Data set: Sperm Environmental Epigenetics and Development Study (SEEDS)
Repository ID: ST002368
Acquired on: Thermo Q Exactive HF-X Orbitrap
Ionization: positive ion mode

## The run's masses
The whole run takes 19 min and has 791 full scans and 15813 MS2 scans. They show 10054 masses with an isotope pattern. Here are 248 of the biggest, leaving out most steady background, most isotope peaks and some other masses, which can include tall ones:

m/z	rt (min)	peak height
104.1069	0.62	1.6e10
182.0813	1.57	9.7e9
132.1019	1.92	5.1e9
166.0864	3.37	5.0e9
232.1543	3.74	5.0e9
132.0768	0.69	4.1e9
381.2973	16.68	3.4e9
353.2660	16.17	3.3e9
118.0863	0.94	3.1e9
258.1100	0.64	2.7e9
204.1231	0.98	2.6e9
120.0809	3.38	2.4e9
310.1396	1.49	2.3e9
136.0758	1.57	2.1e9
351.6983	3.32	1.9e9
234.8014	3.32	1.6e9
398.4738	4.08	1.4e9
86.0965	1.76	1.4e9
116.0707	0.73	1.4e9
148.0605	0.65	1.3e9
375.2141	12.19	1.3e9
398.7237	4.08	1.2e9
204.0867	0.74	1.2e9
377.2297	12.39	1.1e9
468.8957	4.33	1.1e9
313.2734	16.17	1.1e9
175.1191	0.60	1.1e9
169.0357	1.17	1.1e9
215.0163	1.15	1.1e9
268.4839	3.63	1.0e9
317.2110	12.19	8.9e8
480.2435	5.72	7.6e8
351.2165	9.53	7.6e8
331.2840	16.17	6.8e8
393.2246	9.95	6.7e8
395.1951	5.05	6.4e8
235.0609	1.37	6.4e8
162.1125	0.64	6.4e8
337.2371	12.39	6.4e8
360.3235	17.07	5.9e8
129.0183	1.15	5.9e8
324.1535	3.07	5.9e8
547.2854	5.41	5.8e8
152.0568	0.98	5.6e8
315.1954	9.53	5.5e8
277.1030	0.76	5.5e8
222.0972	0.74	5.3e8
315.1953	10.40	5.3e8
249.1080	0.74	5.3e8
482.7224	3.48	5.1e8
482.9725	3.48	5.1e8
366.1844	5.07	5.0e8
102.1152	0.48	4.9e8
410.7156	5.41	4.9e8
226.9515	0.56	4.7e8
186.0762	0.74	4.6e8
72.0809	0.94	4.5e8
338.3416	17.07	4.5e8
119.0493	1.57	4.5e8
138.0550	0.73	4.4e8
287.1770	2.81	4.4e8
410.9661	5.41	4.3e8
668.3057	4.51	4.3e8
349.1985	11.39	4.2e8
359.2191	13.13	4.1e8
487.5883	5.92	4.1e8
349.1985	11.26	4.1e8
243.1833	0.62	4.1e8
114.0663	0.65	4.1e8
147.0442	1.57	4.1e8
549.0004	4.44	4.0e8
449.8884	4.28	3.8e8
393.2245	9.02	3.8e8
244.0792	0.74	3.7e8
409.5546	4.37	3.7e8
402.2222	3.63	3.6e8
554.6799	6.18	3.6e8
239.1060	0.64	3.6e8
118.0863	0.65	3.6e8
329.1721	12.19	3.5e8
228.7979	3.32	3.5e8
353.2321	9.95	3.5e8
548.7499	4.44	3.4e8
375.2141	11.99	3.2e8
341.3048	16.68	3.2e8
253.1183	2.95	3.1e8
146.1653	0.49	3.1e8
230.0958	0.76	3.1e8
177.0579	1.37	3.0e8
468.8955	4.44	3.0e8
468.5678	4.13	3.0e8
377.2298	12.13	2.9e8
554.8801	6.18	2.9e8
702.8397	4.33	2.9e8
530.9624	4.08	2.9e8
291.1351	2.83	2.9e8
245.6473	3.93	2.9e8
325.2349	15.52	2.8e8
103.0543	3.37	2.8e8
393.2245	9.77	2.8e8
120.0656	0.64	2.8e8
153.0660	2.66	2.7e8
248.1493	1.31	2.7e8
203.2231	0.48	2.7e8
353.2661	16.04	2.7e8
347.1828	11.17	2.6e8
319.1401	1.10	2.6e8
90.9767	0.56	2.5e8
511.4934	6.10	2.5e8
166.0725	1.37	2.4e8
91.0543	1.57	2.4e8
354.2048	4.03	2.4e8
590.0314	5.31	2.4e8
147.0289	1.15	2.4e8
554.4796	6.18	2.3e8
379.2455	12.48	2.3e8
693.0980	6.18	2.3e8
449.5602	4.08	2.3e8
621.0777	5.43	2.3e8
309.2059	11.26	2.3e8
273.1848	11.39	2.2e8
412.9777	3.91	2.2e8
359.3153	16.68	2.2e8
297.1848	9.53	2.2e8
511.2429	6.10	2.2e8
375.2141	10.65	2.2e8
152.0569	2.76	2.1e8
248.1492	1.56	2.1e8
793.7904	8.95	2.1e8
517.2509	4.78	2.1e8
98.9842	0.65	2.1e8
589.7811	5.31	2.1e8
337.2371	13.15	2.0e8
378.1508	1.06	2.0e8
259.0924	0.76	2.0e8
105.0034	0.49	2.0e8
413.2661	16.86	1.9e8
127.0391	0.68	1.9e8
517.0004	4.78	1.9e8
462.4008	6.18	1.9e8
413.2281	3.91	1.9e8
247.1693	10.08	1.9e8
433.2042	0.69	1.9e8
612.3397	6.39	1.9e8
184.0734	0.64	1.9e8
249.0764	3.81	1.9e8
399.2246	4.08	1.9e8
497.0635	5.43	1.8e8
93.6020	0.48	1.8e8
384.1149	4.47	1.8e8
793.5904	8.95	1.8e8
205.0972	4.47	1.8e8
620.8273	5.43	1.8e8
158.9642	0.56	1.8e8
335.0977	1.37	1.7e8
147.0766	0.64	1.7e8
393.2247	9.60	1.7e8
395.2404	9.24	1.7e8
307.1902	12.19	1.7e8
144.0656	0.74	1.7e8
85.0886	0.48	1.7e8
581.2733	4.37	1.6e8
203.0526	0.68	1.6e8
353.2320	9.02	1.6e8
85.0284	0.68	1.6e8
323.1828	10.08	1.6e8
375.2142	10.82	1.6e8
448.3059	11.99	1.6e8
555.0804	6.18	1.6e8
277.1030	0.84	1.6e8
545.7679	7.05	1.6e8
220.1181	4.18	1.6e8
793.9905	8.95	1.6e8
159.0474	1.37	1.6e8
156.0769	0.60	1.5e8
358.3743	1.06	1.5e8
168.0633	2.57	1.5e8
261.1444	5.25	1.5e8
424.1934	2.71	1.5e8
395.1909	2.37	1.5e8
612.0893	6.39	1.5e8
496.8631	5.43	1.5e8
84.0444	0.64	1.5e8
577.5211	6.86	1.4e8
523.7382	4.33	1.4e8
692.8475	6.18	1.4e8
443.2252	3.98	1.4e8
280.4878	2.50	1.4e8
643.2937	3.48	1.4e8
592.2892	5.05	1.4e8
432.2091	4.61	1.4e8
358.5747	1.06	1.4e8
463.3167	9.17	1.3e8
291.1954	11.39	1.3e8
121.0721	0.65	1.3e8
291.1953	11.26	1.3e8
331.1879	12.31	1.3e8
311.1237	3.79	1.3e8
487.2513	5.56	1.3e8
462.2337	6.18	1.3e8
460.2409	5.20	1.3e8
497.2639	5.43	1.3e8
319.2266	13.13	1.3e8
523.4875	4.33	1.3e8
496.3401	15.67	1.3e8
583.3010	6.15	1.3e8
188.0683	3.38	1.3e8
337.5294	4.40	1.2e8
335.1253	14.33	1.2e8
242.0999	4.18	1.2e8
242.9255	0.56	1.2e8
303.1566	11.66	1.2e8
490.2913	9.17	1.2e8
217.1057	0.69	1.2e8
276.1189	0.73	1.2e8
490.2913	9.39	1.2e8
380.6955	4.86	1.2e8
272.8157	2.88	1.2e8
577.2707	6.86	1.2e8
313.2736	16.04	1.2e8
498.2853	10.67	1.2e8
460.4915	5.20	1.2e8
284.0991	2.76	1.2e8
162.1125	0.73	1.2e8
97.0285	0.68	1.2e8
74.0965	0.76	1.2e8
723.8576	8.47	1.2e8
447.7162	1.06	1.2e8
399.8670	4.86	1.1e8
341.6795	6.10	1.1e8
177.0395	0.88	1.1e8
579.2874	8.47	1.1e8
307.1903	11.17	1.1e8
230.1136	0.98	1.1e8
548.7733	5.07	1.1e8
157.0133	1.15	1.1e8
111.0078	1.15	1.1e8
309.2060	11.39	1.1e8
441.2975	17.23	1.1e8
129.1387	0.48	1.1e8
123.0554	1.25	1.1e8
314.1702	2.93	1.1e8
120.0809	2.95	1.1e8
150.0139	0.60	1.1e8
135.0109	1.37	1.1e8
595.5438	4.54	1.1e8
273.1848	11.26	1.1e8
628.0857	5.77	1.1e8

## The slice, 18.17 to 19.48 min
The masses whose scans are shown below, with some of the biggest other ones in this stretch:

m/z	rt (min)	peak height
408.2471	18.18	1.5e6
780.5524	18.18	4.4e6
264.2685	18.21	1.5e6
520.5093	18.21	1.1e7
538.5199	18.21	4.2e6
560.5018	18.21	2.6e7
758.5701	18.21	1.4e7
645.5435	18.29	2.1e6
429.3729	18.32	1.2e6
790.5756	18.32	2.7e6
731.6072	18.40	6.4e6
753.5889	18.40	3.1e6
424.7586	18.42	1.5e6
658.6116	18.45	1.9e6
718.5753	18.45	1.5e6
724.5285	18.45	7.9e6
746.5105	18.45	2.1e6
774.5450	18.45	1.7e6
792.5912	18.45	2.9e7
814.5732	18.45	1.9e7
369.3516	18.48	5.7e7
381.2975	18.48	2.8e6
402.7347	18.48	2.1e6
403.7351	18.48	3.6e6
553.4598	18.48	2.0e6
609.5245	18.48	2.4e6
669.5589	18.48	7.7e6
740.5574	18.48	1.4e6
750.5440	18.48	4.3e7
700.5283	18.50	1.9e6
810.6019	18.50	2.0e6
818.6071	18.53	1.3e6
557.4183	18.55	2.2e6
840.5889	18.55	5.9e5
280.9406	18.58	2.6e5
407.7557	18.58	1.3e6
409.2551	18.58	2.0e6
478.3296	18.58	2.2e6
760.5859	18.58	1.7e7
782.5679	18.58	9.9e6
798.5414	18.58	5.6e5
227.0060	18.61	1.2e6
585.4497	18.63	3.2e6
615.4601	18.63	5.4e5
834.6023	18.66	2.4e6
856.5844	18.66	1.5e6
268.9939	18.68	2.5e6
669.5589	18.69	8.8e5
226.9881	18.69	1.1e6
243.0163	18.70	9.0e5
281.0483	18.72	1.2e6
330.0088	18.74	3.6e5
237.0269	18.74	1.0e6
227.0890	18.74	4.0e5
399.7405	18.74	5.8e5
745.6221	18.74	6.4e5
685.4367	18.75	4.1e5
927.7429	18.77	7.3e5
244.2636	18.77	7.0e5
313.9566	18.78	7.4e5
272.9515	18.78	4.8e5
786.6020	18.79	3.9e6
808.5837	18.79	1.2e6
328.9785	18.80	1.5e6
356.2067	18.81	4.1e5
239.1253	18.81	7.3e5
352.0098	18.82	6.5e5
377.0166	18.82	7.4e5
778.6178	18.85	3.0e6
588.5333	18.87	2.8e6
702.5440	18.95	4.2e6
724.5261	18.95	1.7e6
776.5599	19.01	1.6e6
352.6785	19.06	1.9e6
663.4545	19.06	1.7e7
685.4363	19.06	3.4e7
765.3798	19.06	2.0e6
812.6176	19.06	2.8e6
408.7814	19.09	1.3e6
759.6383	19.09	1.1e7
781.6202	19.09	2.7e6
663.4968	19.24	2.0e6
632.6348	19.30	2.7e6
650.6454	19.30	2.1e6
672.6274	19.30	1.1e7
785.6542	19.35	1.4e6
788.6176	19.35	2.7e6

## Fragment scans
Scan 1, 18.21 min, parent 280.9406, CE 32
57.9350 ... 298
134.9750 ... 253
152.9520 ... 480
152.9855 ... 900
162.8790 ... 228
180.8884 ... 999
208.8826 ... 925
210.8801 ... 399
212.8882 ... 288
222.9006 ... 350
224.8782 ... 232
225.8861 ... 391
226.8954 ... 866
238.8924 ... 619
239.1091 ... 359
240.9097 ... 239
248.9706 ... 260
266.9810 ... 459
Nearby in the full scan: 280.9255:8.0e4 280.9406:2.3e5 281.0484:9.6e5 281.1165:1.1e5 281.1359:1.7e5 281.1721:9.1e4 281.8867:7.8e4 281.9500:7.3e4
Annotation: Reads as inorganic or metal-containing ion. Confidence 0.80. The spectrum may be mixed.

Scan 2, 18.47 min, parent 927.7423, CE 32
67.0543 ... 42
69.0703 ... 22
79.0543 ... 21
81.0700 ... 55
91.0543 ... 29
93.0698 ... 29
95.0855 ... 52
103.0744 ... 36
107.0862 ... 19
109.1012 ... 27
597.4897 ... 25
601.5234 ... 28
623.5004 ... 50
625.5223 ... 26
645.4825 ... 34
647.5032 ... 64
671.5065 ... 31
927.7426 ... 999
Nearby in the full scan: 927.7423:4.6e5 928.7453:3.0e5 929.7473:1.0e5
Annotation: C59H100NaO6+; most likely C59H100O6 as [M+Na]+. No structure assigned. Confidence 0.91. Likely class: Glycerolipids.
Peak assignments:
  m/z 67.0543 C5H7+
  m/z 69.0703 C5H9+
  m/z 79.0543 C6H7+
  m/z 81.0700 C6H9+
  m/z 91.0543 C7H7+
  m/z 93.0698 C7H9+
  m/z 95.0855 C7H11+
  m/z 107.0862 C8H11+
  m/z 109.1012 C8H13+
  m/z 597.4897 C39H65O4+
  m/z 623.5004 C39H68NaO4+
  m/z 927.7426 C59H100NaO6+ (precursor)

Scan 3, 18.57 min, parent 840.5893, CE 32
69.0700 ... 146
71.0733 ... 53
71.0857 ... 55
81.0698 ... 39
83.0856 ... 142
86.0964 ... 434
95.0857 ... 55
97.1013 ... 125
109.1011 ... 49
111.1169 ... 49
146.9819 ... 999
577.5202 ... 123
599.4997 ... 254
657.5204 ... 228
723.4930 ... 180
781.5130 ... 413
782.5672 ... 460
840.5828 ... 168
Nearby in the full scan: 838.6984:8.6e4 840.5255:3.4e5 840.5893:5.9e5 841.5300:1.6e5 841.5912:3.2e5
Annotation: Probably PC O-40:7, C48H84NO7P, as [M+Na]+. Confidence 0.75.
Peak assignments:
  m/z 69.0700 C5H9+
  m/z 71.0857 C5H11+
  m/z 83.0856 C6H11+
  m/z 86.0964 C5H12N+
  m/z 95.0857 C7H11+
  m/z 97.1013 C7H13+
  m/z 109.1011 C8H13+
  m/z 111.1169 C8H15+
  m/z 146.9819 C2H5NaO4P+
  m/z 577.5202 C37H69O4+
  m/z 599.4997 C37H68NaO4+
  m/z 781.5130 C45H75NaO7P+
  m/z 840.5828 C48H84NNaO7P+ (precursor)

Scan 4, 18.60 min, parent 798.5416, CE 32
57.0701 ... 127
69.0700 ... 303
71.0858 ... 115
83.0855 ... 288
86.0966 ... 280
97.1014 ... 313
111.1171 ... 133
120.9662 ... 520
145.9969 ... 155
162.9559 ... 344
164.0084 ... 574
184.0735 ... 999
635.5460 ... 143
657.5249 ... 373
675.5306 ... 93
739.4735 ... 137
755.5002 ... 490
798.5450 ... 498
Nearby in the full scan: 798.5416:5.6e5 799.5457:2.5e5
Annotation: Ion formula probably C42H82KNO8P+. This ion alone may not settle the call. Confidence 0.88.
Peak assignments:
  m/z 57.0701 C4H9+
  m/z 69.0700 C5H9+
  m/z 71.0858 C5H11+
  m/z 83.0855 C6H11+
  m/z 86.0966 C5H12N+
  m/z 97.1014 C7H13+
  m/z 111.1171 C8H15+
  m/z 162.9559 C2H5KO4P+
  m/z 675.5306 C38H76O7P+
  m/z 755.5002 C40H77KO8P+
  m/z 798.5450 C42H82KNO8P+ (precursor)

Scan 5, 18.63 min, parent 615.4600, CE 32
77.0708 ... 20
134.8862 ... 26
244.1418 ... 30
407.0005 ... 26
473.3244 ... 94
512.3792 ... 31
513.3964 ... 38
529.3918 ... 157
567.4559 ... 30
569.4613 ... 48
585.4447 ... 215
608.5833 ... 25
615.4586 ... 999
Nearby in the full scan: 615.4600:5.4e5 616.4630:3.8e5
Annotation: Neutral losses: CH4S to 567.4559. Low-mass fragments fit 77.0708 C2H9N2O+.

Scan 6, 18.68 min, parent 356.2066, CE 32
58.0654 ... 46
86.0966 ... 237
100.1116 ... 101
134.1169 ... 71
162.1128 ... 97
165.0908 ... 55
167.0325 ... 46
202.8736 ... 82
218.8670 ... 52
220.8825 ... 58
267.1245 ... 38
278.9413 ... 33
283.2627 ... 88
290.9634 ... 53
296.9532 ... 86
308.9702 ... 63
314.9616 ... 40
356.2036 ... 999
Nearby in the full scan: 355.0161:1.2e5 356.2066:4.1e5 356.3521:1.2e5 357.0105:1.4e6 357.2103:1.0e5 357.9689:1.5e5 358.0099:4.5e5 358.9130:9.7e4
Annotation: Low-mass fragments fit 162.1128 C7H16NO3+, 86.0966 C5H12N+, 58.0654 C3H8N+. Often a marker: 86.0966 (leucine or isoleucine immonium); isomers are possible.

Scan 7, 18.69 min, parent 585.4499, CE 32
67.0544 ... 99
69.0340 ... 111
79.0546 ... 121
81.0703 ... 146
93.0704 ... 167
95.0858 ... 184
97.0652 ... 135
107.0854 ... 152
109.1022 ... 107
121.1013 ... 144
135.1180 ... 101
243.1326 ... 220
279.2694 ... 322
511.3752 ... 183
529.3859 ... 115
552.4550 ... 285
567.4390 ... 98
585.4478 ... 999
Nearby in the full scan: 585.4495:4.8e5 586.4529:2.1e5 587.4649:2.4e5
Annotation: Neutral losses: H2O to 567.4390. Low-mass fragments fit 121.1013 C9H13+, 107.0854 C8H11+, 97.0652 C6H9O+, 95.0858 C7H11+, 93.0704 C7H9+, 81.0703 C6H9+, 79.0546 C6H7+, 69.0340 C4H5O+, 67.0544 C5H7+.

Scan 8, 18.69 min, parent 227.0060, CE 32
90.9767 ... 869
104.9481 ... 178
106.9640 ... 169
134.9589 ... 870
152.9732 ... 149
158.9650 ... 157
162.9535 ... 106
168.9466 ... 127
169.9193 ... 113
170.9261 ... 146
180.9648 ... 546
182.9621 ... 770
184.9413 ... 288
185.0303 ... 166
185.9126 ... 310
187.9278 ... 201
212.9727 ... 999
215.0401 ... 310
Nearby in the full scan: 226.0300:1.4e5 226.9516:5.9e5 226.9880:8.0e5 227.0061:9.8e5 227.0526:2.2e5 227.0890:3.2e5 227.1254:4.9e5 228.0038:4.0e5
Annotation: Reads as inorganic or metal-containing ion. Confidence 0.80. The spectrum may be mixed.

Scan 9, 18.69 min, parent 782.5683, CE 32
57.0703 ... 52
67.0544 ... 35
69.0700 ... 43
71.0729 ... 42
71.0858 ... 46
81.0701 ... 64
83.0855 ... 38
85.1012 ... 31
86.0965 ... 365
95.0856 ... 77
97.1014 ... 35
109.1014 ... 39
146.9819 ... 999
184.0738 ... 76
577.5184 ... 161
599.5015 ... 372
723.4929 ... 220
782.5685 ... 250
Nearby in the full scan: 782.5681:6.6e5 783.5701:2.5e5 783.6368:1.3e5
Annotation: Comes out with scan 4, and the two masses fit one molecule, C42H82NO8P, as [M+K]+ there and [M+Na]+ here. Lipid PC 34:1 (C42H82NO8P, [M+Na]+); chains and positions are not fixed. Confidence 0.93.
Peak assignments:
  m/z 57.0703 C4H9+
  m/z 69.0700 C5H9+
  m/z 71.0858 C5H11+
  m/z 81.0701 C6H9+
  m/z 86.0965 C5H12N+
  m/z 95.0856 C7H11+
  m/z 146.9819 C2H5NaO4P+
  m/z 599.5015 C37H68NaO4+
  m/z 723.4929 C39H73NaO8P+
  m/z 782.5685 C42H82NNaO8P+ (precursor)

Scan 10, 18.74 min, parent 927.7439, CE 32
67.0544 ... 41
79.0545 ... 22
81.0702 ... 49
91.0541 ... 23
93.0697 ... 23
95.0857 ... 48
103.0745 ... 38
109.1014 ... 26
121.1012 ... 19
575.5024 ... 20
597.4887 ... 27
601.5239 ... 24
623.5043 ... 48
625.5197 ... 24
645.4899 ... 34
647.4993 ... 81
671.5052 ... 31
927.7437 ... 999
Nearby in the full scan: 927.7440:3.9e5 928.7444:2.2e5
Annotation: Composition C59H100NaO6+; not identified further. Confidence 0.92.
Peak assignments:
  m/z 67.0544 C5H7+
  m/z 79.0545 C6H7+
  m/z 81.0702 C6H9+
  m/z 91.0541 C7H7+
  m/z 93.0697 C7H9+
  m/z 95.0857 C7H11+
  m/z 103.0745 C5H11O2+
  m/z 109.1014 C8H13+
  m/z 121.1012 C9H13+
  m/z 597.4887 C39H65O4+
  m/z 623.5043 C41H67O4+
  m/z 625.5197 C41H69O4+
  m/z 645.4899 C43H65O4+
  m/z 927.7437 C59H100NaO6+ (precursor)

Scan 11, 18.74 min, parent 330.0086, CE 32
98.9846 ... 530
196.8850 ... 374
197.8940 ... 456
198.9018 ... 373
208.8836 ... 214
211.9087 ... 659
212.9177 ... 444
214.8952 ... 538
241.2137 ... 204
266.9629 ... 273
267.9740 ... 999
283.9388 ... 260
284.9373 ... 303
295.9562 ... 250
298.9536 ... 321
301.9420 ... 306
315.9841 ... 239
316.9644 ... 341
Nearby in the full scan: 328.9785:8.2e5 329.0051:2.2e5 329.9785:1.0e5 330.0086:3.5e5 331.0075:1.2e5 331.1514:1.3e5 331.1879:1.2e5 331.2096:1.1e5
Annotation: Reads as inorganic or metal-containing ion. Confidence 0.80.

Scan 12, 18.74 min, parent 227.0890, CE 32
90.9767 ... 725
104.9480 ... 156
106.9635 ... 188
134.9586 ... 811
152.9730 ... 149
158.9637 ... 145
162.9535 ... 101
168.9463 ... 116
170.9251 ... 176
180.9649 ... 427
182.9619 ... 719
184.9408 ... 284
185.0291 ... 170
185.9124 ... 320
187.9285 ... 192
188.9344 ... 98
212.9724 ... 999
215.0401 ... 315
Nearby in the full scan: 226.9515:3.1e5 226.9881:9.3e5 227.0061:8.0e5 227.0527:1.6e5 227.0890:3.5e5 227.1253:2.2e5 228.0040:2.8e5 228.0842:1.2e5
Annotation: Reads as inorganic or metal-containing ion. Confidence 0.80. The spectrum may be mixed.

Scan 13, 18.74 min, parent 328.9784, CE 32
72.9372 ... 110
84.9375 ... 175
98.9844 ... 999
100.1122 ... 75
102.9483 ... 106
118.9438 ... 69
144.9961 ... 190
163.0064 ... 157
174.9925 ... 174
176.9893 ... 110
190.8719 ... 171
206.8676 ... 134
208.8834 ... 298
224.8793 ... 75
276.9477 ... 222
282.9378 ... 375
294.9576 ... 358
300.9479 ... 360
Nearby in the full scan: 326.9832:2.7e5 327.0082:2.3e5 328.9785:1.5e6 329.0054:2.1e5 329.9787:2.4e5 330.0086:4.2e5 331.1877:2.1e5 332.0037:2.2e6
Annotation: Reads as inorganic or metal-containing ion. Confidence 0.80.

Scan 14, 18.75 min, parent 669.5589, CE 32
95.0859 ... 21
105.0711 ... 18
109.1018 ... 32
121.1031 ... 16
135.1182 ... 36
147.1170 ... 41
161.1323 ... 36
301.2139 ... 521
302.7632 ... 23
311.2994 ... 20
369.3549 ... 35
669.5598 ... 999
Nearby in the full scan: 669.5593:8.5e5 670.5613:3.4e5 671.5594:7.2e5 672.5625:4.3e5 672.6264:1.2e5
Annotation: A weak lead: CE 18:3, C45H74O2, [M+Na]+. Confidence 0.53.
Peak assignments:
  m/z 95.0859 C7H11+
  m/z 109.1018 C8H13+
  m/z 147.1170 C11H15+
  m/z 161.1323 C12H17+
  m/z 301.2139 C18H30NaO2+
  m/z 669.5598 C45H74NaO2+ (precursor)

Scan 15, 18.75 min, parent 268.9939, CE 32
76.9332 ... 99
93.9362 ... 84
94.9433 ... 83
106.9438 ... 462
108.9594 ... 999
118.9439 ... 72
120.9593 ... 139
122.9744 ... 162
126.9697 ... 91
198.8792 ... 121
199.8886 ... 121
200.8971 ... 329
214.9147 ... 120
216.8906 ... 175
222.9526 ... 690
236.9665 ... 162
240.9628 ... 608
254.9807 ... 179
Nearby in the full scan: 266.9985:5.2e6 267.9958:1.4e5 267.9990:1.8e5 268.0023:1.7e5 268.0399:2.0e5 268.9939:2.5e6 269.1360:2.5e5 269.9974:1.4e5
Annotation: Reads as inorganic or metal-containing ion. Confidence 0.80.

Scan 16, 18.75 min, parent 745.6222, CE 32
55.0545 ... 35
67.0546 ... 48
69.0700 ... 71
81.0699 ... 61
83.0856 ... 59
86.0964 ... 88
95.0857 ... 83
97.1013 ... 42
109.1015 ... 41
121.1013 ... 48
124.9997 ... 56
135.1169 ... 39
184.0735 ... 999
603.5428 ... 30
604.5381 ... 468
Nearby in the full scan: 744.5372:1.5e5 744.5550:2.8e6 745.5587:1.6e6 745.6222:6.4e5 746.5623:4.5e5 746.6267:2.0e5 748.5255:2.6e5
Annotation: Probably SM 37:1;O2, C42H85N2O6P, as [M+H]+. Confidence 0.74. The spectrum may be mixed.
Peak assignments:
  m/z 67.0546 C5H7+
  m/z 69.0700 C5H9+
  m/z 81.0699 C6H9+
  m/z 83.0856 C6H11+
  m/z 86.0964 C5H12N+
  m/z 95.0857 C7H11+
  m/z 97.1013 C7H13+
  m/z 109.1015 C8H13+
  m/z 121.1013 C9H13+
  m/z 124.9997 C2H6O4P+
  m/z 184.0735 C5H15NO4P+

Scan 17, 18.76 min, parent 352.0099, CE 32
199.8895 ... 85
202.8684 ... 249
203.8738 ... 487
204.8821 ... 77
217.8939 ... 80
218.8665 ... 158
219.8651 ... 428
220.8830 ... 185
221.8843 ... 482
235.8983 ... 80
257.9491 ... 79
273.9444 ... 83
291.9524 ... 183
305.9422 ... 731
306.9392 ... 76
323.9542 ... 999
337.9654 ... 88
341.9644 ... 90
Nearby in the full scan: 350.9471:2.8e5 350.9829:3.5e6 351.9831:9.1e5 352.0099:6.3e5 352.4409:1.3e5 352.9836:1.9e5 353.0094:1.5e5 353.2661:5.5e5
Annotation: Reads as inorganic or metal-containing ion. Confidence 0.80. The spectrum may be mixed.

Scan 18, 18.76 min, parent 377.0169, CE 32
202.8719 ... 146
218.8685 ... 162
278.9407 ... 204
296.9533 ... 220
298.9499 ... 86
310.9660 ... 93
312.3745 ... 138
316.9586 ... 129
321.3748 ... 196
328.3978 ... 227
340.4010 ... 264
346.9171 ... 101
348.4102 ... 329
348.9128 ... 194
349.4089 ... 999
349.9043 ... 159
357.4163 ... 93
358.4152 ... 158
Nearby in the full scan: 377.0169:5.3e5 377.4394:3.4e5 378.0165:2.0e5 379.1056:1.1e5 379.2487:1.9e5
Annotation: Reads as inorganic or metal-containing ion. This scan alone may not settle the call. Confidence 0.78.

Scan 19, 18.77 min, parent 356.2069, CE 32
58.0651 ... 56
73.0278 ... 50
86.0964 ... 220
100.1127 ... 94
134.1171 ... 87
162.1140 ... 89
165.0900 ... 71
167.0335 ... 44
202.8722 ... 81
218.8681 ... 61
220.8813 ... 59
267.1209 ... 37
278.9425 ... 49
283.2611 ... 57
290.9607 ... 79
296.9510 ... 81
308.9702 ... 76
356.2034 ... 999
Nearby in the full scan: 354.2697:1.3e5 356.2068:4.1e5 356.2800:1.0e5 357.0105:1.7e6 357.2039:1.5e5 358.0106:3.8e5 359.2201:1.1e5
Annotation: Low-mass fragments fit 100.1127 C6H14N+, 86.0964 C5H12N+, 58.0651 C3H8N+. Often a marker: 86.0964 (leucine or isoleucine immonium); isomers are possible.

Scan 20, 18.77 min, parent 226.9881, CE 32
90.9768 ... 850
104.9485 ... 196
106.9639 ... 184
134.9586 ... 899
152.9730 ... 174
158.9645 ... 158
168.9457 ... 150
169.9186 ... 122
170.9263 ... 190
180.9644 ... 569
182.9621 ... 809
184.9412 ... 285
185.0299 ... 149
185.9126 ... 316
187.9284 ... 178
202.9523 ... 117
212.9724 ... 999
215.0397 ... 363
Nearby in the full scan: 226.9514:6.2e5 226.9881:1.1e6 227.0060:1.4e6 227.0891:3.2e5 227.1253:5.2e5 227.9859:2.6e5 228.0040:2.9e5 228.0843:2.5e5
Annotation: Reads as inorganic or metal-containing ion. Confidence 0.80. The spectrum may be mixed.

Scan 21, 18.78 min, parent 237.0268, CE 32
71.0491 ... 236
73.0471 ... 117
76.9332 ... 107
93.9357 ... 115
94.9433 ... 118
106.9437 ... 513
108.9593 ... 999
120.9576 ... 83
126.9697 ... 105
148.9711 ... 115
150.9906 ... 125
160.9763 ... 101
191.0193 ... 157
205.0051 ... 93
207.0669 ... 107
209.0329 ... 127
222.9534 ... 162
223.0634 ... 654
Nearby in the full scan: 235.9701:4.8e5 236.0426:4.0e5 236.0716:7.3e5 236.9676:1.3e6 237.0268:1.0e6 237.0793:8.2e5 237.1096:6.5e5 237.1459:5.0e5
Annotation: Low-mass fragments fit 71.0491 C4H7O+. The spectrum may be mixed.

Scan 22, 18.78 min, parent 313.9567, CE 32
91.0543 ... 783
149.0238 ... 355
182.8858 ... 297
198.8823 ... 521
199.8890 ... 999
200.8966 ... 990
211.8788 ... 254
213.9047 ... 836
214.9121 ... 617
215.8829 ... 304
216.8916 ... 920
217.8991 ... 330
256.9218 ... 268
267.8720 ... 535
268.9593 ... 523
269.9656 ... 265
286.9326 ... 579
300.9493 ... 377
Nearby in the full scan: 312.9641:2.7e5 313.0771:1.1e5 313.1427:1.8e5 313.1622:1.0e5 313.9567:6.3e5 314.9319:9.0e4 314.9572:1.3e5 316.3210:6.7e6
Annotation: Reads as inorganic or metal-containing ion. Confidence 0.80.

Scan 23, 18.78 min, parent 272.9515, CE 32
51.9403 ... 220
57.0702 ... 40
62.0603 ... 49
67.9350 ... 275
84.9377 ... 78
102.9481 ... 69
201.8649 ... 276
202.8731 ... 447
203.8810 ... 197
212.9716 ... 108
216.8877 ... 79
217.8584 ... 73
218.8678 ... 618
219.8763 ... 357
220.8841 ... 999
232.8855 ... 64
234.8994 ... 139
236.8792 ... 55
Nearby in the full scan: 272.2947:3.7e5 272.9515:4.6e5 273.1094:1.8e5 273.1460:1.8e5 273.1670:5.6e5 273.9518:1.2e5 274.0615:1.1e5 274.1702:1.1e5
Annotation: Reads as inorganic or metal-containing ion. Confidence 0.80. The spectrum may be mixed.

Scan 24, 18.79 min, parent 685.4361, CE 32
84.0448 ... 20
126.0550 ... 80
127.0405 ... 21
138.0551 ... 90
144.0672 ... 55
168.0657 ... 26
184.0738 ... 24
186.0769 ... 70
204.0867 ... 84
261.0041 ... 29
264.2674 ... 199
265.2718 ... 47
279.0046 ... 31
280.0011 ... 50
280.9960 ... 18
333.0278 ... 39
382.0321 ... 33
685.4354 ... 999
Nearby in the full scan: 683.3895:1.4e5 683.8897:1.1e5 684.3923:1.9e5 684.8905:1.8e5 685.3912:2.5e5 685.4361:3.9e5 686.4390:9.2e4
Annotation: Composition C42H63NaO4P+; not identified further. This ion alone may not settle the call. The spectrum may be mixed.

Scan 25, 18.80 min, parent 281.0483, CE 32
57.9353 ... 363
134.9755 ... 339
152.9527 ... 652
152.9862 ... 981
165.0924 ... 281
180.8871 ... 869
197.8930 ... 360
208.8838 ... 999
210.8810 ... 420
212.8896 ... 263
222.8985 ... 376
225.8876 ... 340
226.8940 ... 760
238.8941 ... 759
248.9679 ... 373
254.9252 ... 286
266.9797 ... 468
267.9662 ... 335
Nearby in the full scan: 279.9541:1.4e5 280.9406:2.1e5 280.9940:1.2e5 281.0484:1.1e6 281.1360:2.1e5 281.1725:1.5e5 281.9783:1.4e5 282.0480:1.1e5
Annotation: Reads as inorganic or metal-containing ion. Confidence 0.80.

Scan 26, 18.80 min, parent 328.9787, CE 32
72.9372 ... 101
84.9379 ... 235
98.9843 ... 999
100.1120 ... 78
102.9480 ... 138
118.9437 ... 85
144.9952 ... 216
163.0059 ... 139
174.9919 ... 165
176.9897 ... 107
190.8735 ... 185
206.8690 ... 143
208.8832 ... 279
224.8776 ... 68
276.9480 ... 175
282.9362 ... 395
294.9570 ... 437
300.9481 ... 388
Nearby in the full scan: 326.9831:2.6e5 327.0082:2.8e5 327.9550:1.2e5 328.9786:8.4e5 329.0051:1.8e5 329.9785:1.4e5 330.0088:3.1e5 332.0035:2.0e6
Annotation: Reads as inorganic or metal-containing ion. Confidence 0.80.

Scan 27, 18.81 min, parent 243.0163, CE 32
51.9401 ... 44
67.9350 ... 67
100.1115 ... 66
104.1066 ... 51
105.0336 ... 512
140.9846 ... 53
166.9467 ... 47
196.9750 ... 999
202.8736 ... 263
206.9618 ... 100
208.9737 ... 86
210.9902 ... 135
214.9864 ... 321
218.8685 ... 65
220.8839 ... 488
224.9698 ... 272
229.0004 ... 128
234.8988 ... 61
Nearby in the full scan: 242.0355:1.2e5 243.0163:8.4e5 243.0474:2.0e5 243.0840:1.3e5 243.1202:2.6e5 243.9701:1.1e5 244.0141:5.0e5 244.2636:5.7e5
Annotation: Reads as inorganic or metal-containing ion. Confidence 0.80.

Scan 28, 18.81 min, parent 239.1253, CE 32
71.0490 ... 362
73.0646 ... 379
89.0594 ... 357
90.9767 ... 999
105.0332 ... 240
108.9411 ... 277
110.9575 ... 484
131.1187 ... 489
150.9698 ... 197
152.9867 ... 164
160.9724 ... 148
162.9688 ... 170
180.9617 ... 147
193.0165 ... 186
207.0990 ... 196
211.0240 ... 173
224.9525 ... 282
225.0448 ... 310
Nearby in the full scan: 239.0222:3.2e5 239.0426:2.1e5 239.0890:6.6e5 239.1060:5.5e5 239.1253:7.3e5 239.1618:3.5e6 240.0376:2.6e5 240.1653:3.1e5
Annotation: Low-mass fragments fit 89.0594 C4H9O2+, 73.0646 C4H9O+, 71.0490 C4H7O+. Often a marker: 89.0594 (polyethylene glycol unit); isomers are possible. The spectrum may be mixed.

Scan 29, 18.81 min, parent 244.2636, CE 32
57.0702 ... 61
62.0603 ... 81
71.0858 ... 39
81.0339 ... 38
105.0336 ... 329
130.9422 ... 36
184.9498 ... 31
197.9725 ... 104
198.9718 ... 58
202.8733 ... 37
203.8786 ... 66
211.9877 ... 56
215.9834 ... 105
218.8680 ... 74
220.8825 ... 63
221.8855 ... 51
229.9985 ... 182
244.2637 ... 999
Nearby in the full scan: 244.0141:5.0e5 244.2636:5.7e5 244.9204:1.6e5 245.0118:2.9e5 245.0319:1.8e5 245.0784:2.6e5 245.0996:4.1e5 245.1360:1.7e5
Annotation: C15H34NO+; most likely C15H33NO as [M+H]+. No structure assigned. The spectrum may be mixed.

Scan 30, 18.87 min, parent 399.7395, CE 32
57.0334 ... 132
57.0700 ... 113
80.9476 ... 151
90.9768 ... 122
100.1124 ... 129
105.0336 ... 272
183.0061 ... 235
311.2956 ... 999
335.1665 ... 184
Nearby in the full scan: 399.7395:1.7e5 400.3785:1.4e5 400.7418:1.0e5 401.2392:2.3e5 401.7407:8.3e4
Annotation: Low-mass fragments fit 100.1124 C6H14N+, 57.0700 C4H9+, 57.0334 C3H5O+.

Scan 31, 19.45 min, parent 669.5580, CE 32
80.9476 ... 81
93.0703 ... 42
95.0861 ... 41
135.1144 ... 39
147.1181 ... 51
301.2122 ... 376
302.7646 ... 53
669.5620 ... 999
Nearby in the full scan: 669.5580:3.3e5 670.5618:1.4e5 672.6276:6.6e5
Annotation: Composition C45H74NaO2+; not identified further. This scan alone may not settle the call.

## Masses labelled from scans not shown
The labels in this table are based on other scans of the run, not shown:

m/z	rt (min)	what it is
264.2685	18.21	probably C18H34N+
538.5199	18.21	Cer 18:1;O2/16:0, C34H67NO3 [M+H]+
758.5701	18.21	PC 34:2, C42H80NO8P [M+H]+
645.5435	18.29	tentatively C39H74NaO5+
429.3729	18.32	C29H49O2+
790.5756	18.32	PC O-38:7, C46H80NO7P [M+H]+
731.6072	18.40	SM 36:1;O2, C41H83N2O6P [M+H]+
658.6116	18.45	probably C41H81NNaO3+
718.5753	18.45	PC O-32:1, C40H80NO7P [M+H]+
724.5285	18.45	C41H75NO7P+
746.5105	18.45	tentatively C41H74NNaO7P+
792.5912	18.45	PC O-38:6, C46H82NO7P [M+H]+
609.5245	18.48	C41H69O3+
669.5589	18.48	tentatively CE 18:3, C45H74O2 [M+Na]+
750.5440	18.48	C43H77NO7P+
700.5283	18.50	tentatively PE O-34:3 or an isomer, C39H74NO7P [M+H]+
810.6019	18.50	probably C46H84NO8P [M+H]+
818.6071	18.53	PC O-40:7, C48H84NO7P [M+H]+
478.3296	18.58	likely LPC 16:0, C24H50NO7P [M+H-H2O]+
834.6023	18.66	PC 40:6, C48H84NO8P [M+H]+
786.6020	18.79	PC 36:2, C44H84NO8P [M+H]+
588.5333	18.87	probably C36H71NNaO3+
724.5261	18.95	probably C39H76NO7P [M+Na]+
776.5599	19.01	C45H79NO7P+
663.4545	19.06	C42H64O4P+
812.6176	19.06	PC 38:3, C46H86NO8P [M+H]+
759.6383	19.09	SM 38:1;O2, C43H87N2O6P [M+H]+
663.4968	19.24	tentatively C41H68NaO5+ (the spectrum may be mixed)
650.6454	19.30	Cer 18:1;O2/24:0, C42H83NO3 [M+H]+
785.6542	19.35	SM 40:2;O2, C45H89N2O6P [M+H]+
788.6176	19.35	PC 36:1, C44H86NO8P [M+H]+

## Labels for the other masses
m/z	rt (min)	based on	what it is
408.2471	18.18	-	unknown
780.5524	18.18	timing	probably [M+Na]+ of the molecule that gives 758.5701 (PC 34:2)
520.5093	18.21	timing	probably [M+H-H2O]+ of the molecule that gives 538.5199 (Cer 18:1;O2/16:0)
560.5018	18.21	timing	probably [M+Na]+ of the molecule that gives 538.5199 (Cer 18:1;O2/16:0)
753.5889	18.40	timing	probably [M+Na]+ of the molecule that gives 731.6072 (SM 36:1;O2)
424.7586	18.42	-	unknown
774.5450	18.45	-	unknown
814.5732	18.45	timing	probably [M+Na]+ of the molecule that gives 792.5912 (PC O-38:6)
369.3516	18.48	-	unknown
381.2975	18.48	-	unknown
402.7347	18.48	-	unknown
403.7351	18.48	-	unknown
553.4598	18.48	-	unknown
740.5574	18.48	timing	probably [M+Na]+ of the molecule that gives 718.5753 (PC O-32:1)
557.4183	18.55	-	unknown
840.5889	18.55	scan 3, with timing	probably [M+Na]+ of the molecule that gives 818.6071 (PC O-40:7)
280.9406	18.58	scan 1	probably an inorganic or metal-containing ion
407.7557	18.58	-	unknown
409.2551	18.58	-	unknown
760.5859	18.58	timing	probably [M+H]+ of the molecule that gives 782.5679 (PC 34:1)
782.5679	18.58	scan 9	PC 34:1, C42H82NO8P [M+Na]+
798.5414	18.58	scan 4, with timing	probably [M+K]+ of the molecule that gives 782.5679 (PC 34:1)
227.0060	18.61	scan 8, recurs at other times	probably an inorganic or metal-containing ion (perhaps background, or a peak's tail)
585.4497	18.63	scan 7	unknown
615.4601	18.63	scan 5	unknown
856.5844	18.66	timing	probably [M+Na]+ of the molecule that gives 834.6023 (PC 40:6)
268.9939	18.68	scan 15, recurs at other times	probably an inorganic or metal-containing ion (perhaps background, or a peak's tail)
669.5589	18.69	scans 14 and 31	tentatively CE 18:3, C45H74O2 [M+Na]+
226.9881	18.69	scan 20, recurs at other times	probably an inorganic or metal-containing ion (perhaps background, or a peak's tail)
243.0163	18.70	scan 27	probably an inorganic or metal-containing ion
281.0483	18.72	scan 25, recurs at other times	probably an inorganic or metal-containing ion (perhaps background, or a peak's tail)
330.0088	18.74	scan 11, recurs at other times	probably an inorganic or metal-containing ion (perhaps background, or a peak's tail)
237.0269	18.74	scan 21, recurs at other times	unknown (perhaps background, or a peak's tail)
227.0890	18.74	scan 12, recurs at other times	probably an inorganic or metal-containing ion (perhaps background, or a peak's tail)
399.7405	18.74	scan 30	unknown
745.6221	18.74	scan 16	likely SM 37:1;O2, C42H85N2O6P [M+H]+ (the spectrum may be mixed)
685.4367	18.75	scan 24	probably C42H63NaO4P+ (the spectrum may be mixed)
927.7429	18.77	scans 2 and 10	probably C59H100O6 [M+Na]+
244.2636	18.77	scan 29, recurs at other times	probably C15H33NO [M+H]+ (the spectrum may be mixed) (perhaps background, or a peak's tail)
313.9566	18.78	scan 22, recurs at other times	probably an inorganic or metal-containing ion (perhaps background, or a peak's tail)
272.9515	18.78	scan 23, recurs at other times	probably an inorganic or metal-containing ion (perhaps background, or a peak's tail)
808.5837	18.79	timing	probably [M+Na]+ of the molecule that gives 786.6020 (PC 36:2)
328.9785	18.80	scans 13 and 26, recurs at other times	probably an inorganic or metal-containing ion (perhaps background, or a peak's tail)
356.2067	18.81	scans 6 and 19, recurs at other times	unknown (perhaps background, or a peak's tail)
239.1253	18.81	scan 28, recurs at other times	unknown (perhaps background, or a peak's tail)
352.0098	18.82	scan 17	probably an inorganic or metal-containing ion
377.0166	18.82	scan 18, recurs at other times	probably an inorganic or metal-containing ion (perhaps background, or a peak's tail)
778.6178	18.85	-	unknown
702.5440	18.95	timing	probably [M+H]+ of the molecule that gives 724.5261 (C39H76NO7P)
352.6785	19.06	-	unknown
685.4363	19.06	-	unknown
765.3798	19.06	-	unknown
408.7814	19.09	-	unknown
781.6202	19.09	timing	probably [M+Na]+ of the molecule that gives 759.6383 (SM 38:1;O2)
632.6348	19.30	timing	probably [M+H-H2O]+ of the molecule that gives 650.6454 (Cer 18:1;O2/24:0)
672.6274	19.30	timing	probably [M+Na]+ of the molecule that gives 650.6454 (Cer 18:1;O2/24:0)

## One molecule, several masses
- At 18.21 min, 2 masses probably come from one molecule, PC 34:2 (C42H80NO8P): 758.5701 [M+H]+ and 780.5524 [M+Na]+.
- At 18.21 min, 3 masses probably come from one molecule, Cer 18:1;O2/16:0 (C34H67NO3): 538.5199 [M+H]+, 560.5018 [M+Na]+ and 520.5093 [M+H-H2O]+.
- At 18.40 min, 2 masses probably come from one molecule, SM 36:1;O2 (C41H83N2O6P): 731.6072 [M+H]+ and 753.5889 [M+Na]+.
- At 18.45 min, 2 masses probably come from one molecule, PC O-38:6 (C46H82NO7P): 792.5912 [M+H]+ and 814.5732 [M+Na]+.
- At 18.45 min, 2 masses probably come from one molecule, PC O-32:1 (C40H80NO7P): 718.5753 [M+H]+ and 740.5574 [M+Na]+.
- At 18.53 min, 2 masses probably come from one molecule, PC O-40:7 (C48H84NO7P): 818.6071 [M+H]+ and 840.5889 [M+Na]+.
- At 18.58 min, 3 masses probably come from one molecule, PC 34:1 (C42H82NO8P): 782.5679 [M+Na]+, 760.5859 [M+H]+ and 798.5414 [M+K]+.
- At 18.66 min, 2 masses probably come from one molecule, PC 40:6 (C48H84NO8P): 834.6023 [M+H]+ and 856.5844 [M+Na]+.
- At 18.79 min, 2 masses probably come from one molecule, PC 36:2 (C44H84NO8P): 786.6020 [M+H]+ and 808.5837 [M+Na]+.
- At 18.95 min, 2 masses probably come from one molecule, C39H76NO7P: 724.5261 [M+Na]+ and 702.5440 [M+H]+.
- At 19.09 min, 2 masses probably come from one molecule, SM 38:1;O2 (C43H87N2O6P): 759.6383 [M+H]+ and 781.6202 [M+Na]+.
- At 19.30 min, 3 masses probably come from one molecule, Cer 18:1;O2/24:0 (C42H83NO3): 650.6454 [M+H]+, 672.6274 [M+Na]+ and 632.6348 [M+H-H2O]+.